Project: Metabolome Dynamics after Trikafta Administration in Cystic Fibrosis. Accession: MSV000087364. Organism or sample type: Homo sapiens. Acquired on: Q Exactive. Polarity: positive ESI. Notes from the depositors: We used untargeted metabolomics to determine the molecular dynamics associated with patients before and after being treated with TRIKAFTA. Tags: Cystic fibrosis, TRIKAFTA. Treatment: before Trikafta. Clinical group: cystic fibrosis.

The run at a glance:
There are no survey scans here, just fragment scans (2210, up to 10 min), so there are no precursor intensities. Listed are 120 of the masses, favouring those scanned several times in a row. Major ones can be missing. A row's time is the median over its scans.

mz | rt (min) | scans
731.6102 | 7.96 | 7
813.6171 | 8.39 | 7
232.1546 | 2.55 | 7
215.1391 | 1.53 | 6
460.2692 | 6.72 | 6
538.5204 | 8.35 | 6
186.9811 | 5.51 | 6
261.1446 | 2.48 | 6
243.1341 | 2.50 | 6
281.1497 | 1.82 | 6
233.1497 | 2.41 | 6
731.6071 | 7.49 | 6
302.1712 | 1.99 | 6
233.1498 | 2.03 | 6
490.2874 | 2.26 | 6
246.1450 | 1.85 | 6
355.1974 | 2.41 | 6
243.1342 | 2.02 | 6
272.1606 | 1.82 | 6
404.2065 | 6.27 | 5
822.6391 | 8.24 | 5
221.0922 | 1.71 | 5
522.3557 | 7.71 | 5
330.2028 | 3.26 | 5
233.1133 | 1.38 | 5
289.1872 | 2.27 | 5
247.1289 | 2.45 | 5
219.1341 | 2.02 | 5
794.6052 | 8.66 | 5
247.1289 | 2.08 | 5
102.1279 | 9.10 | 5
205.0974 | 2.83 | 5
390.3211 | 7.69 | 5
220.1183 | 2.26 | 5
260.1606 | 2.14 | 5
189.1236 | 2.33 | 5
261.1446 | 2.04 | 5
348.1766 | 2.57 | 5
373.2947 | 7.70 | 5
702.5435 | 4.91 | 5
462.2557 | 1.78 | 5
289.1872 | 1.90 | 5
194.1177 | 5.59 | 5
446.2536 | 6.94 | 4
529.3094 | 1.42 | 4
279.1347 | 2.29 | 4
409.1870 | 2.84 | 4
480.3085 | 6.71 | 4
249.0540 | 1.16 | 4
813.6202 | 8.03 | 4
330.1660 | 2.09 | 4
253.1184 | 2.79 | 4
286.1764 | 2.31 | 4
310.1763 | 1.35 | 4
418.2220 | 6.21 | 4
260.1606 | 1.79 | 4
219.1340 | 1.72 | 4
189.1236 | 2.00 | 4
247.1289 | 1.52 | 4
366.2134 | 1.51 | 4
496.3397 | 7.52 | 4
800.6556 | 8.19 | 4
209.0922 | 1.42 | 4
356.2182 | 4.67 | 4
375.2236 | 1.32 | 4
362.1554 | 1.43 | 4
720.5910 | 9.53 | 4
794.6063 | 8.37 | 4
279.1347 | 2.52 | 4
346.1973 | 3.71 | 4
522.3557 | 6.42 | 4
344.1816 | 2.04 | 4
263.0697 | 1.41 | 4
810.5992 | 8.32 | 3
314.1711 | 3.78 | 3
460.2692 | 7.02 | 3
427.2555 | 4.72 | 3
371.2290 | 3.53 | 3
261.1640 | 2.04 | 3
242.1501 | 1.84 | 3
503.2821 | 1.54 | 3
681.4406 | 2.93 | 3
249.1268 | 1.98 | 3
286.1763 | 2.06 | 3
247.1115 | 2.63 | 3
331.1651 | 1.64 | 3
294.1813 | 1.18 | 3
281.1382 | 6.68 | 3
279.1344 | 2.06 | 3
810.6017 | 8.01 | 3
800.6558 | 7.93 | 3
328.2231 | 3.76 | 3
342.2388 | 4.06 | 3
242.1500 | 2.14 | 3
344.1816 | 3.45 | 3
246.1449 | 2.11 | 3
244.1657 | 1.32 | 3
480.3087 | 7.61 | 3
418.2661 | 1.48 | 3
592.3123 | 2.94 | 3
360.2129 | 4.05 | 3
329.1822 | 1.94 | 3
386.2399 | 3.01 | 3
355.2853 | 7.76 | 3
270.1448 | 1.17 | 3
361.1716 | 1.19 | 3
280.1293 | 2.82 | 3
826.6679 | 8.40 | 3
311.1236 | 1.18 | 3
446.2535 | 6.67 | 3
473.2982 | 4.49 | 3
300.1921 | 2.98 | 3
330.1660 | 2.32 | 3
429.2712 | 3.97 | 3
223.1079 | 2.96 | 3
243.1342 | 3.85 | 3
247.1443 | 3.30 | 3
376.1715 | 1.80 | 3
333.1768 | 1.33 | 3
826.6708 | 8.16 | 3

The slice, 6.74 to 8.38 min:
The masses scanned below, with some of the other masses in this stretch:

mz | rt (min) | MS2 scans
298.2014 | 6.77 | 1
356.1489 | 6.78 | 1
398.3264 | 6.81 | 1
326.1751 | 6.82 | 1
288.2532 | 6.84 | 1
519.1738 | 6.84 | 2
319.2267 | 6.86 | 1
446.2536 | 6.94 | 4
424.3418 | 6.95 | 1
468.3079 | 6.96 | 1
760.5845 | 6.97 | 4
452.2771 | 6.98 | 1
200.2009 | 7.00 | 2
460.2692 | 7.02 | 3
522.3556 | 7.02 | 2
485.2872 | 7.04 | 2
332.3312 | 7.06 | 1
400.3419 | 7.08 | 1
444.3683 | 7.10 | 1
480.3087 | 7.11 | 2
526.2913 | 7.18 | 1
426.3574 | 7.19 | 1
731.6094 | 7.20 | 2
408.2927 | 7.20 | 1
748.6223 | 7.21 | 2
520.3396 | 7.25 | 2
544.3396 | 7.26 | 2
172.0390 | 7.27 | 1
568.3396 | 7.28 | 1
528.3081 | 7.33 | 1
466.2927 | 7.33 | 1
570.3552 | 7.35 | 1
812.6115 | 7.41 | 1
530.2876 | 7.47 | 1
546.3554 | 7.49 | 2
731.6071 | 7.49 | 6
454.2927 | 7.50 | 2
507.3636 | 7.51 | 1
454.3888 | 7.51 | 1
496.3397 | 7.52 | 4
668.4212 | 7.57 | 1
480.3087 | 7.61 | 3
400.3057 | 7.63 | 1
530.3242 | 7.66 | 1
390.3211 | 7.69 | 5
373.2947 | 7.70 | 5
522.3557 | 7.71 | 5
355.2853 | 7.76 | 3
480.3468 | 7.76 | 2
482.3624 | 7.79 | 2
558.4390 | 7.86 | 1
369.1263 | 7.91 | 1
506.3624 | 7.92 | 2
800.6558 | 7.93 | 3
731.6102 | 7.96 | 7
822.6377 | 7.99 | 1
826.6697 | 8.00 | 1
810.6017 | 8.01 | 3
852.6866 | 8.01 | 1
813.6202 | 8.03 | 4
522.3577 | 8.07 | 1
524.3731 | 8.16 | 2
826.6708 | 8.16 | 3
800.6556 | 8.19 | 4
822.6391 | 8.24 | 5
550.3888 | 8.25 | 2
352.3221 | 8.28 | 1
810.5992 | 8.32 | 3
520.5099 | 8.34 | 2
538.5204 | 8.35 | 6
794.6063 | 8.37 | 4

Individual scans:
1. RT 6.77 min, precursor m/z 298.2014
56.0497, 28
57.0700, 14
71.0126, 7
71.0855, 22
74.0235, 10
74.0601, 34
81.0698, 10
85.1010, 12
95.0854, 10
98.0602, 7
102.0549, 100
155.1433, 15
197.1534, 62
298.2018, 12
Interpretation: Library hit: 3-oxo-C12 homoserine lactone; C16H27NO4; [M+H]+; CCCCCCCCCC(=O)CC(=O)NC1CCOC1=O.
Peaks:
- 298.2018 C16H28NO4+ precursor
- 197.1534 C12H21O2+ (piece *C(=O)CC(=O)CCCCCCCCC)
- 155.1433 C10H19O+ (piece *C(=O)CCCCCCCCC)
- 102.0549 C4H8NO2+ (piece *NC1CCOC1=O)
- 98.0602 C5H8NO+
- 95.0854 C7H11+
- 85.1010 C6H13+ (piece *CCCCCC)
- 81.0698 C6H9+
- 74.0601 C3H8NO+
- 74.0235 C2H4NO2+
- 71.0855 C5H11+ (piece *CCCCC)
- 71.0126 C3H3O2+
- 57.0700 C4H9+ (piece *CCCC)
- 56.0497 C3H6N+

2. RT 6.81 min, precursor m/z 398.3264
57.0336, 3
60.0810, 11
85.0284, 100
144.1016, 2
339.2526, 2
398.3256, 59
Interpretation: Lipid: CAR 16:1 (C23H43NO4, [M+H]+).
Peaks:
- 398.3256 C23H44NO4+ precursor
- 85.0284 C4H5O2+
- 60.0810 C3H10N+

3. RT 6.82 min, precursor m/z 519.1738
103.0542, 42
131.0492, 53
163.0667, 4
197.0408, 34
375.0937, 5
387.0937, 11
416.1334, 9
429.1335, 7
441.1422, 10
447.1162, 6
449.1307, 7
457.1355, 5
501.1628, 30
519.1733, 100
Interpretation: Level 2: Tezacaftor metabolite M1 | C26H25F3N2O6 | [M+H]+ | CC1(C)c2cc3cc(NC(=O)C4(c5ccc6c(c5)OC(F)(F)O6)CC4)c(F)cc3n2CC(CO)OC1O.
Peaks:
- 519.1733 C26H26F3N2O6+ precursor
- 501.1628 C26H24F3N2O5+ loss of H2O
- 457.1355 C24H20F3N2O4+ loss of C2H6O2
- 447.1162 C22H18F3N2O5+ loss of C4H8O
- 441.1422 C24H20F3N2O3+ loss of C2H6O3
- 375.0937 C19H14F3N2O3+ loss of C7H12O3
- 197.0408 C10H7F2O2+ (piece *C1(c2ccc3c(c2)OC(F)(F)O3)CC1)
- 163.0667 C9H8FN2+
- 131.0492 C9H7O+
- 103.0542 C8H7+

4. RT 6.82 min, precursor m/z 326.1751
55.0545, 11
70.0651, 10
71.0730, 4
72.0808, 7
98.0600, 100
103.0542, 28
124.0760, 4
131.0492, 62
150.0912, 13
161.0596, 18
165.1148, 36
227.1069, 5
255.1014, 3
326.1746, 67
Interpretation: Composition C20H24NO3+; not identified further. (p = 1.00).
Peaks:
- 326.1746 C20H24NO3+ precursor
- 227.1069 C15H15O2+ loss of C5H9NO
- 165.1148 C10H15NO+•
- 161.0596 C10H9O2+ loss of C10H15NO
- 150.0912 C9H12NO+ loss of C11H12O2
- 131.0492 C9H7O+ loss of C11H17NO2
- 124.0760 C7H10NO+
- 103.0542 C8H7+
- 98.0600 C5H8NO+
- 72.0808 C4H10N+
- 70.0651 C4H8N+
- 55.0545 C4H7+

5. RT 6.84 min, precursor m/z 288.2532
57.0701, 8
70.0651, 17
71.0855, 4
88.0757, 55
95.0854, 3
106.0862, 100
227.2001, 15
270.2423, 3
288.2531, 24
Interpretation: [M+H]+ of Lauryl diethanolamide (C16H33NO3); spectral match. CCCCCCCCCCCC(=O)N(CCO)CCO Chain, branch and double-bond positions are not determined.
Peaks:
- 288.2531 C16H34NO3+ precursor
- 270.2423 C16H32NO2+ loss of H2O
- 227.2001 C14H27O2+ loss of C2H7NO
- 106.0862 C4H12NO2+ loss of C12H22O
- 95.0854 C7H11+
- 88.0757 C4H10NO+
- 71.0855 C5H11+
- 70.0651 C4H8N+
- 57.0701 C4H9+

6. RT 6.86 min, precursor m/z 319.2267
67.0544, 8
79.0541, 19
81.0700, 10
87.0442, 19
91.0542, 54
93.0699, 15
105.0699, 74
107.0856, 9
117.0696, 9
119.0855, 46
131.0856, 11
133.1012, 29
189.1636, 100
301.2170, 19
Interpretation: Ion C20H31O3+, likely [M+H]+ of C20H30O3; structure open. (p = 0.72).
Peaks:
- 301.2170 C20H29O2+ loss of H2O
- 189.1636 C14H21+ loss of C6H10O3
- 133.1012 C10H13+ loss of C10H18O3
- 131.0856 C10H11+ loss of C10H20O3
- 119.0855 C9H11+
- 117.0696 C9H9+
- 107.0856 C8H11+
- 105.0699 C8H9+
- 93.0699 C7H9+
- 91.0542 C7H7+
- 87.0442 C4H7O2+
- 81.0700 C6H9+
- 79.0541 C6H7+
- 67.0544 C5H7+

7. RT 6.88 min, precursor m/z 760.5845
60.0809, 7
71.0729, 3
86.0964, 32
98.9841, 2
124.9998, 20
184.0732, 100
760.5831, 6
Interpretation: Fragments are those of a phosphatidylcholine. Mass fits PC 34:1, C42H82NO8P, as [M+H]+.
Peaks:
- 760.5831 C42H83NO8P+ precursor
- 184.0732 C5H15NO4P+
- 124.9998 C2H6O4P+
- 86.0964 C5H12N+
- 60.0809 C3H10N+

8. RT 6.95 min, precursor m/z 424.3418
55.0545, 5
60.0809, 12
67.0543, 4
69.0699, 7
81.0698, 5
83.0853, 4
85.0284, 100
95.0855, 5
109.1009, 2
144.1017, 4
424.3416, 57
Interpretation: Composition C25H46NO4+; not identified further. (p = 1.00).
Peaks:
- 424.3416 C25H46NO4+ precursor
- 144.1017 C7H14NO2+
- 95.0855 C7H11+
- 85.0284 C4H5O2+
- 81.0698 C6H9+
- 69.0699 C5H9+
- 60.0809 C3H10N+
- 55.0545 C4H7+

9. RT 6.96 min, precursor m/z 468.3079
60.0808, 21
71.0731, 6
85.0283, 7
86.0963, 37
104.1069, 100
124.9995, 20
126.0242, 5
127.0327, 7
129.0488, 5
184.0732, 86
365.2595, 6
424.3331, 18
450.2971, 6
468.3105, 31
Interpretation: LPC 14:0, C22H46NO7P, [M+H]+; lysophosphatidylcholine by its class-specific fragments.
Peaks:
- 468.3105 C22H47NO7P+ precursor
- 450.2971 C22H45NO6P+ loss of H2O
- 184.0732 C5H15NO4P+
- 124.9995 C2H6O4P+
- 104.1069 C5H14NO+
- 86.0963 C5H12N+
- 85.0283 C4H5O2+
- 60.0808 C3H10N+

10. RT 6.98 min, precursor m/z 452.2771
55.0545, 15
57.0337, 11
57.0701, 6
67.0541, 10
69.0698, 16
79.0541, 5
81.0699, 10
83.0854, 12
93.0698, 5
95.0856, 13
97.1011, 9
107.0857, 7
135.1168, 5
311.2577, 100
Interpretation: lysophosphatidylethanolamine; LPE 16:1; C21H42NO7P; [M+H]+.
Peaks:
- 311.2577 C19H35O3+ loss of C2H8NO4P
- 135.1168 C10H15+
- 107.0857 C8H11+
- 97.1011 C7H13+
- 95.0856 C7H11+
- 93.0698 C7H9+
- 83.0854 C6H11+
- 81.0699 C6H9+
- 79.0541 C6H7+
- 69.0698 C5H9+
- 67.0541 C5H7+
- 57.0701 C4H9+
- 57.0337 C3H5O+
- 55.0545 C4H7+

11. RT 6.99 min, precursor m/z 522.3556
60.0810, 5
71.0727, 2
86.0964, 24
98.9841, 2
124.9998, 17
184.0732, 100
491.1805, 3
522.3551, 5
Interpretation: Composition C26H53NO7P+; not identified further. (p = 1.00). Class: Glycerophospholipids.
Peaks:
- 522.3551 C26H53NO7P+ precursor
- 184.0732 C5H15NO4P+
- 124.9998 C2H6O4P+
- 86.0964 C5H12N+
- 60.0810 C3H10N+

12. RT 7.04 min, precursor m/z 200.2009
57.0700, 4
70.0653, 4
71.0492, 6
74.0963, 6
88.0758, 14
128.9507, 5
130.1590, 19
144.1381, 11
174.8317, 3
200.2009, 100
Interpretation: Ion C12H26NO+, likely [M+H]+ of C12H25NO; structure open. (p = 0.99).
Peaks:
- 200.2009 C12H26NO+ precursor
- 144.1381 C8H18NO+ loss of C4H8
- 130.1590 C8H20N+ loss of C4H6O
- 88.0758 C4H10NO+ loss of C8H16
- 74.0963 C4H12N+ loss of C8H14O
- 71.0492 C4H7O+ loss of C8H19N
- 70.0653 C4H8N+ loss of C8H18O
- 57.0700 C4H9+ loss of C8H17NO
Possible structures for C12H25NO [M+H]+ (probability):
- N,N-dibutylbutanamide, CCCCN(CCCC)C(=O)CCC: 0.47
- something else: 0.53

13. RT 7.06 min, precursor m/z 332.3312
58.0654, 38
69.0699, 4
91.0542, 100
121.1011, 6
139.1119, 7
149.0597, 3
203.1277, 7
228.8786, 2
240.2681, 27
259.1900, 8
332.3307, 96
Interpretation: [M]+ of C23H42N: Benzyl-dimethyl-tetradecylammonium, CCCCCCCCCCCCCC[N+](C)(C)Cc1ccccc1, or an isomer much like it. (p = 0.98).
Peaks:
- 332.3307 C23H42N+ precursor
- 240.2681 C16H34N+ loss of C7H8
- 121.1011 C9H13+
- 91.0542 C7H7+
- 69.0699 C5H9+
- 58.0654 C3H8N+

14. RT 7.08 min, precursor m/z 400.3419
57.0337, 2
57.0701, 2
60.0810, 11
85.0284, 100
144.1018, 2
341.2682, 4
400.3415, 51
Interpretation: Composition C23H46NO4+; not identified further. (p = 1.00). Class: Fatty Acyls.
Peaks:
- 400.3415 C23H46NO4+ precursor
- 85.0284 C4H5O2+
- 60.0810 C3H10N+

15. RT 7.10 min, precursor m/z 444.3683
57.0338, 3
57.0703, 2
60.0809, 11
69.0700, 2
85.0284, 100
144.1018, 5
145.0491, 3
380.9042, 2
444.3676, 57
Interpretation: Lipid: CAR 18:0;O (C25H49NO5, [M+H]+).
Peaks:
- 444.3676 C25H50NO5+ precursor
- 144.1018 C7H14NO2+
- 85.0284 C4H5O2+
- 60.0809 C3H10N+

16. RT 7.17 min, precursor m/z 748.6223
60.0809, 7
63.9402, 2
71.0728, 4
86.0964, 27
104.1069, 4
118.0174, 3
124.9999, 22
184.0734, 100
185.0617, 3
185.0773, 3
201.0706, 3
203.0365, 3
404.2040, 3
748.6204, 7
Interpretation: Level 3: PC O-34:0 | C42H86NO7P | [M+H]+.
Peaks:
- 748.6204 C42H87NO7P+ precursor
- 184.0734 C5H15NO4P+
- 124.9999 C2H6O4P+
- 104.1069 C5H14NO+
- 86.0964 C5H12N+
- 60.0809 C3H10N+

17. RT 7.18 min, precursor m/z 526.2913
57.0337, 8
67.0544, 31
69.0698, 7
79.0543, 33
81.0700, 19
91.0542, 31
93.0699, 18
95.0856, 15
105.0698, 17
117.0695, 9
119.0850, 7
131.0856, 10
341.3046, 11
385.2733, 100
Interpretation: lysophosphatidylethanolamine; LPE 22:6; C27H44NO7P; [M+H]+.
Peaks:
- 385.2733 C25H37O3+ loss of C2H8NO4P
- 341.3046 C21H41O3+ loss of C6H4NO4P
- 131.0856 C10H11+
- 119.0850 C9H11+
- 117.0695 C9H9+
- 105.0698 C8H9+
- 95.0856 C7H11+
- 93.0699 C7H9+
- 91.0542 C7H7+
- 81.0700 C6H9+
- 79.0543 C6H7+
- 69.0698 C5H9+
- 67.0544 C5H7+
- 57.0337 C3H5O+

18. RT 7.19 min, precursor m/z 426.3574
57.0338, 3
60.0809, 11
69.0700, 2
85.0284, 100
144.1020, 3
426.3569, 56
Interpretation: Composition C25H48NO4+; not identified further. (p = 1.00).
Peaks:
- 426.3569 C25H48NO4+ precursor
- 85.0284 C4H5O2+
- 60.0809 C3H10N+

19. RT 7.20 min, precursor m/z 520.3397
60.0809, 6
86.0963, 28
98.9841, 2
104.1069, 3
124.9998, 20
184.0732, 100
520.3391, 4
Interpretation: Lipid: LPC 18:2 (C26H50NO7P, [M+H]+).
Peaks:
- 520.3391 C26H51NO7P+ precursor
- 184.0732 C5H15NO4P+
- 124.9998 C2H6O4P+
- 86.0963 C5H12N+
- 60.0809 C3H10N+

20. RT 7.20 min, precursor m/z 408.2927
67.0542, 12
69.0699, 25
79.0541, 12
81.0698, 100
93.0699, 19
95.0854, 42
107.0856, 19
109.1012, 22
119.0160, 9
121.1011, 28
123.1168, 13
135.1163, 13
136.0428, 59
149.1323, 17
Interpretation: Ion C24H42NO2S+, likely [M+H]+ of C24H41NO2S; structure open. (p = 0.97).
Peaks:
- 149.1323 C11H17+
- 136.0428 C4H10NO2S+
- 135.1163 C10H15+
- 123.1168 C9H15+
- 121.1011 C9H13+
- 119.0160 C4H7O2S+
- 109.1012 C8H13+
- 107.0856 C8H11+
- 95.0854 C7H11+
- 93.0699 C7H9+
- 81.0698 C6H9+
- 79.0541 C6H7+
- 69.0699 C5H9+
- 67.0542 C5H7+
Possible structures for C24H41NO2S [M+H]+ (probability):
- COC(=O)C(N)CSCC=C(C)CCC=C(C)CCC=C(C)CCC=C(C)C: 0.37
- COC(=O)C(CS)NCC=C(C)CCC=C(C)CCC=C(C)CCC=C(C)C: 0.04
- COC(=O)C(N)CSC(C=C(C)CCC=C(C)C)CC=C(C)CCC=C(C)C: 0.03
- something else: 0.56

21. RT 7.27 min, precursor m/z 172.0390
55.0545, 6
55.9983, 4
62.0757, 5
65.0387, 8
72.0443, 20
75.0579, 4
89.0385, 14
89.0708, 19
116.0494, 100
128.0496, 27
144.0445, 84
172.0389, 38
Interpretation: Ion formula probably C10H6NO2+. (p = 0.83).
Peaks:
- 172.0389 C10H6NO2+ precursor
- 144.0445 C9H6NO+ loss of CO
- 128.0496 C9H6N+ loss of CO2
- 116.0494 C8H6N+ loss of C2O2
- 89.0385 C7H5+ loss of C3HNO2

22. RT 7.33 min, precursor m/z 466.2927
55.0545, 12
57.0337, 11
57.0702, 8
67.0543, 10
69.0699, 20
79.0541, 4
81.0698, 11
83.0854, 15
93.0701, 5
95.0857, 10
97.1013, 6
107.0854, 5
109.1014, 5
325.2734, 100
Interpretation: Fragments are those of a lysophosphatidylethanolamine. Mass fits LPE 17:1, C22H44NO7P, as [M+H]+.
Peaks:
- 325.2734 C20H37O3+ loss of C2H8NO4P
- 109.1014 C8H13+
- 107.0854 C8H11+
- 97.1013 C7H13+
- 95.0857 C7H11+
- 93.0701 C7H9+
- 83.0854 C6H11+
- 81.0698 C6H9+
- 79.0541 C6H7+
- 69.0699 C5H9+
- 67.0543 C5H7+
- 57.0702 C4H9+
- 57.0337 C3H5O+
- 55.0545 C4H7+

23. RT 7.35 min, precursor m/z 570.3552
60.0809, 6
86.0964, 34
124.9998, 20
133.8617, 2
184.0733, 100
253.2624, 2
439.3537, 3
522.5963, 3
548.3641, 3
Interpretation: Composition C30H53NO7P+; not identified further. (p = 1.00).
Peaks:
- 184.0733 C5H15NO4P+
- 124.9998 C2H6O4P+
- 86.0964 C5H12N+
- 60.0809 C3H10N+

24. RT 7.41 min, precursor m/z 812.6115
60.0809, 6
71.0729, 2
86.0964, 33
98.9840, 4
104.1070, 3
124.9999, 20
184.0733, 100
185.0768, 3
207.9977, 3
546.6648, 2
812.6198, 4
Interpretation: [M+H]+ of PC 38:3, C46H86NO8P. (p = 0.98).
Peaks:
- 812.6198 C46H87NO8P+ precursor
- 184.0733 C5H15NO4P+
- 124.9999 C2H6O4P+
- 86.0964 C5H12N+
- 60.0809 C3H10N+

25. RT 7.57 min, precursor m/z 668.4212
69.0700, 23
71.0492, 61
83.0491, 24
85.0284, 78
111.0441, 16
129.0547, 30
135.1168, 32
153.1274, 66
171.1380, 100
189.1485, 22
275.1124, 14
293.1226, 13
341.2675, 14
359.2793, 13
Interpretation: Ion C32H62NO13+, likely [M+NH4]+ of C32H58O13; structure open. (p = 0.98).
Peaks:
- 359.2793 C20H39O5+
- 341.2675 C20H37O4+
- 293.1226 C12H21O8+
- 275.1124 C12H19O7+
- 189.1485 C10H21O3+
- 171.1380 C10H19O2+
- 153.1274 C10H17O+
- 135.1168 C10H15+
- 129.0547 C6H9O3+
- 111.0441 C6H7O2+
- 85.0284 C4H5O2+
- 83.0491 C5H7O+
- 71.0492 C4H7O+
- 69.0700 C5H9+
Possible structures for C32H58O13 [M+NH4]+ (probability):
- Rha-Rha-C10-C10, CCCCCCCC(CC(=O)O)OC(=O)CC(CCCCCCC)OC1OC(C)C(O)C(O)C1OC1OC(C)C(O)C(O)C1O: 0.33
- CCCCCCCC(CC(=O)O)OC(=O)CC(CCCCCCC)OC1OC(C)C(O)C(OC2OC(C)C(O)C(O)C2O)C1O: 0.06
- something else: 0.61

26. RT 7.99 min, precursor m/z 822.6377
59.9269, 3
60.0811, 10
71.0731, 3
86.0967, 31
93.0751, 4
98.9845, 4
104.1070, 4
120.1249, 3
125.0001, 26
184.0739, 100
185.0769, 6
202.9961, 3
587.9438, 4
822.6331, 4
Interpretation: Composition C46H90NNaO7P+; not identified further. (p = 0.90). Class: Glycerophospholipids. This ion alone may not settle the call.
Peaks:
- 822.6331 C46H90NNaO7P+ precursor
- 86.0967 C5H12N+
- 60.0811 C3H10N+

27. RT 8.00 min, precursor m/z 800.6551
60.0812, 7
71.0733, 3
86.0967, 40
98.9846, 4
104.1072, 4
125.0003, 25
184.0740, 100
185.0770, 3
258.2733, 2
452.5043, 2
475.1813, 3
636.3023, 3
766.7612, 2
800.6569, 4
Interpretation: [M+H]+ of PC O-38:2, C46H90NO7P (rule-based lipid annotation).
Peaks:
- 800.6569 C46H91NO7P+ precursor
- 184.0740 C5H15NO4P+
- 125.0003 C2H6O4P+
- 104.1072 C5H14NO+
- 98.9846 H4O4P+
- 86.0967 C5H12N+
- 60.0812 C3H10N+

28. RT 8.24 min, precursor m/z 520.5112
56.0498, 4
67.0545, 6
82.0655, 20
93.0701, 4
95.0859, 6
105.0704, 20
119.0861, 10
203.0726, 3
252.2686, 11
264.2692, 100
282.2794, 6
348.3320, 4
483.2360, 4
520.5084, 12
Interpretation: Lipid: Cer 18:1;O2/16:0 (C34H67NO3, [M+H-H2O]+).
Peaks:
- 520.5084 C34H66NO2+ precursor
- 282.2794 C18H36NO+
- 264.2692 C18H34N+
- 252.2686 C17H34N+
- 119.0861 C9H11+
- 105.0704 C8H9+
- 95.0859 C7H11+
- 93.0701 C7H9+
- 82.0655 C5H8N+
- 67.0545 C5H7+

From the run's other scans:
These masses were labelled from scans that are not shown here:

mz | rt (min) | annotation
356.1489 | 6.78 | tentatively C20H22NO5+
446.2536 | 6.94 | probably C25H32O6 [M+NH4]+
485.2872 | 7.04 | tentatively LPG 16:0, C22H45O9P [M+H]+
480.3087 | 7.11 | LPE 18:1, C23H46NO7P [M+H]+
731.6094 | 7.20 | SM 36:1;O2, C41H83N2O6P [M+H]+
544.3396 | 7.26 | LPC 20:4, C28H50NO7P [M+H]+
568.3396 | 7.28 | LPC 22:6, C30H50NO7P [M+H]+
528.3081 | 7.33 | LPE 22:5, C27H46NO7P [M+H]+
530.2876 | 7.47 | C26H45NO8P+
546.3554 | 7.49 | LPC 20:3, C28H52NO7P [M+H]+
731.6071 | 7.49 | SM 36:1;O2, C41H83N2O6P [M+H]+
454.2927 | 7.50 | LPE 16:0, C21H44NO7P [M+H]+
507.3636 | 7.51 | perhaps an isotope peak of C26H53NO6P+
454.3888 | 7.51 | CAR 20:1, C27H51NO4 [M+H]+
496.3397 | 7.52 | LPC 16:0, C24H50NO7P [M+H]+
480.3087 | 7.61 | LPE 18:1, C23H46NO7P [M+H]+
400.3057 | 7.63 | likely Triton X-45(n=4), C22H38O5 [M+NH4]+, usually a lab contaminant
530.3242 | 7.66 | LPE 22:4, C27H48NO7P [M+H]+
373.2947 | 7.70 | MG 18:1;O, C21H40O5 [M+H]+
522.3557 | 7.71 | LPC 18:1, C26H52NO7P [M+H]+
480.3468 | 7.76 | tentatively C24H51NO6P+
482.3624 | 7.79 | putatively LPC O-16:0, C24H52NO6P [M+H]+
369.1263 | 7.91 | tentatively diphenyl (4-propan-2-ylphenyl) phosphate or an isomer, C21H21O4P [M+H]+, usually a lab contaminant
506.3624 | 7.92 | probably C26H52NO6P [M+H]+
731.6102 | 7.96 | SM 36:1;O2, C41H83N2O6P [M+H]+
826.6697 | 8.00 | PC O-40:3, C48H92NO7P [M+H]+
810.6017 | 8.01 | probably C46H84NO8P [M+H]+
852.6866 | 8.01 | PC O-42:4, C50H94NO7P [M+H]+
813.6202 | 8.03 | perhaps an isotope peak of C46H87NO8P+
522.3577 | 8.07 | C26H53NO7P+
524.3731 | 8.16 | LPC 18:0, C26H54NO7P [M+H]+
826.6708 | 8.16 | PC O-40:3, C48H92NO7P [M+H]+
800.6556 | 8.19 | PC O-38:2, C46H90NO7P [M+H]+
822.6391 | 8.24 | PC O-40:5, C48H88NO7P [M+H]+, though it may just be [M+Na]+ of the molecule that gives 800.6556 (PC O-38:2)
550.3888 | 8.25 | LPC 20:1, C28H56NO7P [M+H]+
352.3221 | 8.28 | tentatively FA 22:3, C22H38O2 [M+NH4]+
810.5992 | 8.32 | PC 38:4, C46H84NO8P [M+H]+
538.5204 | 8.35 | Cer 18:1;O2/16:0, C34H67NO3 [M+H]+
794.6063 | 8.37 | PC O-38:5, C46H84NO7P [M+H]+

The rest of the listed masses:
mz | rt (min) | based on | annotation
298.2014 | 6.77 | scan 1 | putatively 3-oxo-C12 homoserine lactone, C16H27NO4 [M+H]+
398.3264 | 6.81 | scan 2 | CAR 16:1, C23H43NO4 [M+H]+
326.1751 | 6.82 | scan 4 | C20H24NO3+
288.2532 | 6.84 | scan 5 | putatively Lauryl diethanolamide or an isomer, C16H33NO3 [M+H]+, usually a lab contaminant
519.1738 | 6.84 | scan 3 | putatively Tezacaftor metabolite M1, C26H25F3N2O6 [M+H]+
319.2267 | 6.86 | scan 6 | probably C20H30O3 [M+H]+
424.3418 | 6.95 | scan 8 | C25H46NO4+
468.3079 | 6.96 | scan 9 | LPC 14:0, C22H46NO7P [M+H]+
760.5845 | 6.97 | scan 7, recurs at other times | PC 34:1, C42H82NO8P [M+H]+ (perhaps background, or a peak's tail)
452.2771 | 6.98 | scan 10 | LPE 16:1, C21H42NO7P [M+H]+
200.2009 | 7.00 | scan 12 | probably C12H25NO [M+H]+
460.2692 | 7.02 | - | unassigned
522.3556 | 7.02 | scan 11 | C26H53NO7P+
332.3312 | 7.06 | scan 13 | Benzyl-dimethyl-tetradecylammonium or an isomer, C23H42N [M]+, usually a lab contaminant
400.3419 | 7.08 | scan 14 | C23H46NO4+
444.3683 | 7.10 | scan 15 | CAR 18:0;O, C25H49NO5 [M+H]+
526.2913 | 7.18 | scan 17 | LPE 22:6, C27H44NO7P [M+H]+
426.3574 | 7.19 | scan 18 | C25H48NO4+
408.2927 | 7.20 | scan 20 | probably C24H41NO2S [M+H]+
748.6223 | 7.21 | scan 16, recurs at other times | PC O-34:0, C42H86NO7P [M+H]+ (perhaps background, or a peak's tail)
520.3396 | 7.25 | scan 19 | LPC 18:2, C26H50NO7P [M+H]+
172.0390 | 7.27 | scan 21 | tentatively C10H6NO2+
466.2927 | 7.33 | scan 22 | LPE 17:1, C22H44NO7P [M+H]+
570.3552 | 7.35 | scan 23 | C30H53NO7P+
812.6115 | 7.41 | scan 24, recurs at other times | PC 38:3, C46H86NO8P [M+H]+ (perhaps background, or a peak's tail)
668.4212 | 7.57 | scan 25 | probably C32H58O13 [M+NH4]+
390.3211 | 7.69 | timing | probably [M+NH4]+ of the molecule that gives 373.2947 (MG 18:1;O)
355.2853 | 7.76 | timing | probably [M+H-H2O]+ of the molecule that gives 373.2947 (MG 18:1;O)
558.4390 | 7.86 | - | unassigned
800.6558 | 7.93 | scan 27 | PC O-38:2, C46H90NO7P [M+H]+
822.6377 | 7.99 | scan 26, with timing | probably [M+Na]+ of the molecule that gives 800.6558 (PC O-38:2)
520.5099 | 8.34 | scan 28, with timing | probably [M+H-H2O]+ of the molecule that gives 538.5204 (Cer 18:1;O2/16:0)

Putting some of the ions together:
- At 7.70 min, 3 masses probably come from one molecule, MG 18:1;O (C21H40O5): 373.2947 [M+H]+, 390.3211 [M+NH4]+ and 355.2853 [M+H-H2O]+.
- At 7.93 min, 2 masses probably come from one molecule, PC O-38:2 (C46H90NO7P): 800.6558 [M+H]+ and 822.6377 [M+Na]+.
- At 8.35 min, 2 masses probably come from one molecule, Cer 18:1;O2/16:0 (C34H67NO3): 538.5204 [M+H]+ and 520.5099 [M+H-H2O]+.